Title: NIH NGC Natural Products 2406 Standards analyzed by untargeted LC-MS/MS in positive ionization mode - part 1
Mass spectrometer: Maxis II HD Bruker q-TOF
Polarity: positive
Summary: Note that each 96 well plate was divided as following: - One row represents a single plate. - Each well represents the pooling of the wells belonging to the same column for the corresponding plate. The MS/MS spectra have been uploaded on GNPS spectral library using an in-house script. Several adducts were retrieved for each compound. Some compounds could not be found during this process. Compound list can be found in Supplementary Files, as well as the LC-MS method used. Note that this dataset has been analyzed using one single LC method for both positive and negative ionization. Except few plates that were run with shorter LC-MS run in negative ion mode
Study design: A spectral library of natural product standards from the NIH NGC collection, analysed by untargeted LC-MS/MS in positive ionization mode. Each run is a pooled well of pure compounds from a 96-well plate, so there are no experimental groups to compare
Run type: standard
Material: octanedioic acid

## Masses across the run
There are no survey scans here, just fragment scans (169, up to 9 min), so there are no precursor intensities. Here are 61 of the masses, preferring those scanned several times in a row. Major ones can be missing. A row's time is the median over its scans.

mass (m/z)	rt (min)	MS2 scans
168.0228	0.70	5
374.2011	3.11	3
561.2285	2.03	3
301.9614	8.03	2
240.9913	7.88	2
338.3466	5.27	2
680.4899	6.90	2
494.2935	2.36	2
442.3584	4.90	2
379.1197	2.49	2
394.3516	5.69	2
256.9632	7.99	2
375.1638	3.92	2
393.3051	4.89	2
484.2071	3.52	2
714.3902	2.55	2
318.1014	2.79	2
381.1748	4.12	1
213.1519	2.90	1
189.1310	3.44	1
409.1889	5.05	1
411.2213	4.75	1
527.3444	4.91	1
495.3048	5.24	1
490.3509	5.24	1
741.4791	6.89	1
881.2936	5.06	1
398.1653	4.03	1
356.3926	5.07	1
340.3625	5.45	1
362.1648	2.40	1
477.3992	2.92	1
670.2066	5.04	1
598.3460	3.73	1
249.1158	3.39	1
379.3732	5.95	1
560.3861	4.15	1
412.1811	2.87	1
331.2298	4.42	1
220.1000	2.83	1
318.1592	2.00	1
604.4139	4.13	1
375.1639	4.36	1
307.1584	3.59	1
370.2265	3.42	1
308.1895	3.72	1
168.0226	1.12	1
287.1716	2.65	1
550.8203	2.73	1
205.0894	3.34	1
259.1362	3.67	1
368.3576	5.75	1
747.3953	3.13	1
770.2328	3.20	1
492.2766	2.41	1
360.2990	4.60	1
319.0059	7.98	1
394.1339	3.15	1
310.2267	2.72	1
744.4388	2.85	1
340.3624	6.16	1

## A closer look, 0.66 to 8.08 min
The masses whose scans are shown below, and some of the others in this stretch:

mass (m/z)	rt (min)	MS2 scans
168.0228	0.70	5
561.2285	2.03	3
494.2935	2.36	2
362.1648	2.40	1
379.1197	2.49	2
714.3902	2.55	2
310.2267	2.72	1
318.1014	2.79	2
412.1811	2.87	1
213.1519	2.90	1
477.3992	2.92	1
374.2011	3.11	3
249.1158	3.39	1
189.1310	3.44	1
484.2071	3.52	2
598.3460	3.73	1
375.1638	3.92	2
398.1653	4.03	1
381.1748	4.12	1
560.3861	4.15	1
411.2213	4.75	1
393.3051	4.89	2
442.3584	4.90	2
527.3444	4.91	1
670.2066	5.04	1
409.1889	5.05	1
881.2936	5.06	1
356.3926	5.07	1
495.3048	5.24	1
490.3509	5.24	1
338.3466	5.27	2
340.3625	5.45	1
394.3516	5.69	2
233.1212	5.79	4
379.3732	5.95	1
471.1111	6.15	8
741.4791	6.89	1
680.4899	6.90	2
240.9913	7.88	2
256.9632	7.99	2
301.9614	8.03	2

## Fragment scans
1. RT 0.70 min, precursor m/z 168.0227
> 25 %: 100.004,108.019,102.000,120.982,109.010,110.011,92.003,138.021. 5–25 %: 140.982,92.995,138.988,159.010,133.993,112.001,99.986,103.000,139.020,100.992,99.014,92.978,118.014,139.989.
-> Likely calcium adduct ion: CaC5H8N2O2+.

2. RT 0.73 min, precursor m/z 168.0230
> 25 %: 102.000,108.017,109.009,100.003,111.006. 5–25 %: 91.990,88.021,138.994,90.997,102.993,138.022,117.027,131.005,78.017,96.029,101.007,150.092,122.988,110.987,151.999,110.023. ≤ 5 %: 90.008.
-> Likely magnesium adduct ion: MgC5H8N2OS+.

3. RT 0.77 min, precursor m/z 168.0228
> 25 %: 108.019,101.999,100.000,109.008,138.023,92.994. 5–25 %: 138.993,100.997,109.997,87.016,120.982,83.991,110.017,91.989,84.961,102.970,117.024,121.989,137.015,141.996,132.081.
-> Likely magnesium adduct ion: MgC5H8N2OS+.

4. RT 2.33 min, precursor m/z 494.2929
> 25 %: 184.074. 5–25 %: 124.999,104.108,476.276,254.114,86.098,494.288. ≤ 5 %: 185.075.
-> C23H45NO8P+; most likely C23H44NO8P as [M+H]+. No structure assigned.
Peaks:
- 86.098 = C5H12N+
- 104.108 = C5H14NO+
- 124.999 = C2H6O4P+
- 254.114 = C9H21NO5P+
- 476.276 = C23H43NO7P+
- 494.288 = C23H45NO8P+ (precursor)

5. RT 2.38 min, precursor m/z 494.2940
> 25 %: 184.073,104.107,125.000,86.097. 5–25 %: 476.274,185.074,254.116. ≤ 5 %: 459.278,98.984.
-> C23H45NO8P+; most likely C23H44NO8P as [M+H]+. No structure assigned. Likely class: Glycerophospholipids.
Peaks:
- 86.097 = C5H12N+
- 104.107 = C5H14NO+
- 125.000 = C2H6O4P+
- 184.073 = C5H15NO4P+
- 476.274 = C23H43NO7P+

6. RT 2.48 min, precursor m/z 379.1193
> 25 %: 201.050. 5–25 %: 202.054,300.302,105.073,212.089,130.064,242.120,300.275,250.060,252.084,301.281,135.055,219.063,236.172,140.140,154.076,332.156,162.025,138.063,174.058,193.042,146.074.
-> C20H20NaO6+; most likely C20H20O6 as [M+Na]+. No structure assigned. Another ion of the same compound would help confirm this.
Peaks:
- 201.050 = C10H10NaO3+

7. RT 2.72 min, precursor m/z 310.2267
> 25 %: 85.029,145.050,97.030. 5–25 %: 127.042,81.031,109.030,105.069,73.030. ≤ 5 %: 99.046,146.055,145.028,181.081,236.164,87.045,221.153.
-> Tentatively Octyl beta-D-glucopyranoside, CCCCCCCCOC1OC(CO)C(O)C(O)C1O or a related isomer (C14H28O6, [M+NH4]+).
Peaks:
- 85.029 = C4H5O2+
- 97.030 = C5H5O2+
- 99.046 = C5H7O2+
- 105.069 = C8H9+
- 109.030 = C6H5O2+
- 145.050 = C6H9O4+

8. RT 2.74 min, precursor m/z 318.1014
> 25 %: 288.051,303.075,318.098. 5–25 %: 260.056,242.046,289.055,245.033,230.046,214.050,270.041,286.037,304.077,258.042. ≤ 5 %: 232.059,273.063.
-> Tentatively buxifoliadine-H, COc1c(O)ccc2c(=O)c3c(O)cc(O)c(OC)c3n(C)c12 or a related isomer (C16H15NO6, [M+H]+).
Chance of each structure for C16H15NO6 [M+H]+:
- buxifoliadine-H, COc1c(O)ccc2c(=O)c3c(O)cc(O)c(OC)c3n(C)c12, p=0.16
- other, p=0.84
Peaks:
- 214.050 = C12H8NO3+
- 230.046 = C12H8NO4+
- 242.046 = C13H8NO4+
- 258.042 = C13H8NO5+
- 260.056 = C13H10NO5+
- 270.041 = C14H8NO5+
- 288.051 = C14H10NO6+
- 318.098 = C16H16NO6+ (precursor)

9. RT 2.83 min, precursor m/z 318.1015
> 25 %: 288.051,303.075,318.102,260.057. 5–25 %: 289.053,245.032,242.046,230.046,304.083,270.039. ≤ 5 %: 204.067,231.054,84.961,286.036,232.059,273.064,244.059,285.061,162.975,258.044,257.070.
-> Tentatively buxifoliadine-H, COc1c(O)ccc2c(=O)c3c(O)cc(O)c(OC)c3n(C)c12 or a related isomer (C16H15NO6, [M+H]+).
Chance of each structure for C16H15NO6 [M+H]+:
- buxifoliadine-H, COc1c(O)ccc2c(=O)c3c(O)cc(O)c(OC)c3n(C)c12, p=0.16
- other, p=0.84
Peaks:
- 204.067 = C11H10NO3+
- 230.046 = C12H8NO4+
- 242.046 = C13H8NO4+
- 260.057 = C13H10NO5+
- 270.039 = C14H8NO5+
- 288.051 = C14H10NO6+
- 304.083 = C15H14NO6+

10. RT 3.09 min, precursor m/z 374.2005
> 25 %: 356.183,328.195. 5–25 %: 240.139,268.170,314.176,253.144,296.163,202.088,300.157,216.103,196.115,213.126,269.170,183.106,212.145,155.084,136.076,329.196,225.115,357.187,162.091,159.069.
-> C21H28NO5+; most likely C21H27NO5 as [M+H]+. No structure assigned. This scan alone may not settle the call.
Peaks:
- 136.076 = C8H10NO+
- 155.084 = C12H11+
- 162.091 = C10H12NO+
- 202.088 = C12H12NO2+
- 212.145 = C15H18N+
- 213.126 = C15H17O+
- 216.103 = C13H14NO2+
- 240.139 = C16H18NO+
- 253.144 = C14H21O4+
- 268.170 = C18H22NO+
- 296.163 = C19H22NO2+
- 300.157 = C18H22NO3+
- 314.176 = C19H24NO3+
- 328.195 = C20H26NO3+
- 356.183 = C21H26NO4+

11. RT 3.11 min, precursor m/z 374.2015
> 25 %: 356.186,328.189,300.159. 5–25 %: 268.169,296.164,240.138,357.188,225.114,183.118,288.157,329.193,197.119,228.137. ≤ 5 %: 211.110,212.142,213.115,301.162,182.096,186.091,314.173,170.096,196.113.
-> C21H28NO5+; most likely C21H27NO5 as [M+H]+. No structure assigned.
Peaks:
- 183.118 = C14H15+
- 211.110 = C15H15O+
- 212.142 = C15H18N+
- 225.114 = C12H17O4+
- 228.137 = C15H18NO+
- 240.138 = C16H18NO+
- 268.169 = C18H22NO+
- 288.157 = C17H22NO3+
- 296.164 = C19H22NO2+
- 300.159 = C18H22NO3+
- 328.189 = C20H26NO3+
- 356.186 = C21H26NO4+

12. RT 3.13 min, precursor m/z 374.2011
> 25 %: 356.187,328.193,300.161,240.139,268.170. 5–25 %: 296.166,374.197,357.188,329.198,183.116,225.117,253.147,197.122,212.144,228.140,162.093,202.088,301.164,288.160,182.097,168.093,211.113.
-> C21H28NO5+; most likely C21H27NO5 as [M+H]+. No structure assigned.
Peaks:
- 162.093 = C10H12NO+
- 182.097 = C13H12N+
- 183.116 = C14H15+
- 202.088 = C12H12NO2+
- 211.113 = C15H15O+
- 212.144 = C15H18N+
- 228.140 = C15H18NO+
- 240.139 = C16H18NO+
- 268.170 = C18H22NO+
- 288.160 = C17H22NO3+
- 296.166 = C19H22NO2+
- 300.161 = C18H22NO3+
- 328.193 = C20H26NO3+
- 356.187 = C21H26NO4+
- 374.197 = C21H28NO5+ (precursor)

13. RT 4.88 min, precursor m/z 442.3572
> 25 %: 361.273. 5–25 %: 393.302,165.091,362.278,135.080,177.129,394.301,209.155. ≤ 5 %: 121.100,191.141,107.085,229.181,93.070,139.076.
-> C25H48NO5+; most likely C25H44O5 as [M+NH4]+. No structure assigned.
Peaks:
- 121.100 = C9H13+
- 135.080 = C9H11O+
- 165.091 = C10H13O2+
- 177.129 = C12H17O+
- 209.155 = C13H21O2+
- 361.273 = C23H37O3+
- 393.302 = C24H41O4+

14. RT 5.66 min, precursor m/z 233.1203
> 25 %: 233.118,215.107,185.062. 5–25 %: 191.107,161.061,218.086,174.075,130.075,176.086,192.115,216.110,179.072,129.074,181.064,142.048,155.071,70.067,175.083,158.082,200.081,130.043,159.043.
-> Tentatively Encecalin, COc1cc2c(cc1C(C)=O)C=CC(C)(C)O2 or a related isomer (C14H16O3, [M+H]+).

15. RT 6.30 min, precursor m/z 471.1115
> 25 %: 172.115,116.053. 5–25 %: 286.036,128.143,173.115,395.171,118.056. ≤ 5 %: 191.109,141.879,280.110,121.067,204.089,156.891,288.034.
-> Likely aluminium adduct ion: AlC17H25O12Na+.

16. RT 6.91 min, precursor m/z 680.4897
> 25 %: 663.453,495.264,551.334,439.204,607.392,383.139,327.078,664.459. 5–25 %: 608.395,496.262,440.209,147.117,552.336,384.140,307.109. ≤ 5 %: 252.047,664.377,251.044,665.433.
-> Likely Tris(2,4-di-tert-butylphenyl)phosphate, CC(C)(C)c1ccc(OP(=O)(Oc2ccc(C(C)(C)C)cc2C(C)(C)C)Oc2ccc(C(C)(C)C)cc2C(C)(C)C)c(C(C)(C)C)c1 (C42H63O4P, [M+NH4]+). Likely class: Organic phosphoric acids and derivatives.
Chance of each structure for C42H63O4P [M+NH4]+:
- Tris(2,4-di-tert-butylphenyl)phosphate, CC(C)(C)c1ccc(OP(=O)(Oc2ccc(C(C)(C)C)cc2C(C)(C)C)Oc2ccc(C(C)(C)C)cc2C(C)(C)C)c(C(C)(C)C)c1, p=0.84
- other, p=0.16
Peaks:
- 147.117 = C11H15+
- 383.139 = C22H24O4P+
- 439.204 = C26H32O4P+
- 495.264 = C30H40O4P+
- 496.262 = C29H39NO4P+
- 551.334 = C34H48O4P+
- 607.392 = C38H56O4P+
- 663.453 = C42H64O4P+

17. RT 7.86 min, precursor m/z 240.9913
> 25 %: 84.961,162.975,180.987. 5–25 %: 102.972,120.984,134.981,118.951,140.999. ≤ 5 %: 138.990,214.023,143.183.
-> Likely inorganic or metal-containing ion.

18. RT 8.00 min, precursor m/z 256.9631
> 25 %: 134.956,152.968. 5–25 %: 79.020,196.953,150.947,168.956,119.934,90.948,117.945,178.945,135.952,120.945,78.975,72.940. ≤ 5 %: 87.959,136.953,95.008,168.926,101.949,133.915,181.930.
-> Likely inorganic or metal-containing ion.

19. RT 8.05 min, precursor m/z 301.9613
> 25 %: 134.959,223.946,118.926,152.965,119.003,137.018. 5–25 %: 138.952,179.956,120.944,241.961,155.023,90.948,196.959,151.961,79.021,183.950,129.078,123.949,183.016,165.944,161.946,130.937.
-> Likely inorganic or metal-containing ion. This scan alone may not settle the call.

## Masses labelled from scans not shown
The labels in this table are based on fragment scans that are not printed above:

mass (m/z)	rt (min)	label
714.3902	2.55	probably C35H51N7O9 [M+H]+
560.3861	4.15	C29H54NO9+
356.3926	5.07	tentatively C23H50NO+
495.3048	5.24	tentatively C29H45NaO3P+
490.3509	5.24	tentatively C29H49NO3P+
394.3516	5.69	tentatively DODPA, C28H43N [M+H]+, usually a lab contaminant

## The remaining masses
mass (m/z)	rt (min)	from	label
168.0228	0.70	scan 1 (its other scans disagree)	probably a calcium adduct ion
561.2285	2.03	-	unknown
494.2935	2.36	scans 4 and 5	probably C23H44NO8P [M+H]+
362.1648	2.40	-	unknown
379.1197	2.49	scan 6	probably C20H20O6 [M+Na]+
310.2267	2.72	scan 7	tentatively Octyl beta-D-glucopyranoside or an isomer, C14H28O6 [M+NH4]+, usually a lab contaminant
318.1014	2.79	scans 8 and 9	tentatively buxifoliadine-H or an isomer, C16H15NO6 [M+H]+
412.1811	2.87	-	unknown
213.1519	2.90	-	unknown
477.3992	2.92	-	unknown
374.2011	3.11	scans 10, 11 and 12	probably C21H27NO5 [M+H]+
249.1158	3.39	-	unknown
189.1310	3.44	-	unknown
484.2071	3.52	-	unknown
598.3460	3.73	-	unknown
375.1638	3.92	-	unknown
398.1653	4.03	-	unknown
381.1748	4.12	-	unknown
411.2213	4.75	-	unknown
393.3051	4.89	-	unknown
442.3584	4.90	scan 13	probably C25H44O5 [M+NH4]+
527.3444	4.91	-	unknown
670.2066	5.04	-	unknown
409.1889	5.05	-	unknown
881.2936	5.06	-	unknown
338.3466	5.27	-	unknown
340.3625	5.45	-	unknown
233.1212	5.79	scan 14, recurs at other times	tentatively Encecalin or an isomer, C14H16O3 [M+H]+ (perhaps background, or a peak's tail)
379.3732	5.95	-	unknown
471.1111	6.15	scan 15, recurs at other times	probably an aluminium adduct ion (perhaps background, or a peak's tail)
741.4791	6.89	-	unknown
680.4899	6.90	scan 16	likely Tris(2,4-di-tert-butylphenyl)phosphate, C42H63O4P [M+NH4]+, usually a lab contaminant
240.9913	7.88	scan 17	probably an inorganic or metal-containing ion
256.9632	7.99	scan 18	probably an inorganic or metal-containing ion
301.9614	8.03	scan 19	probably an inorganic or metal-containing ion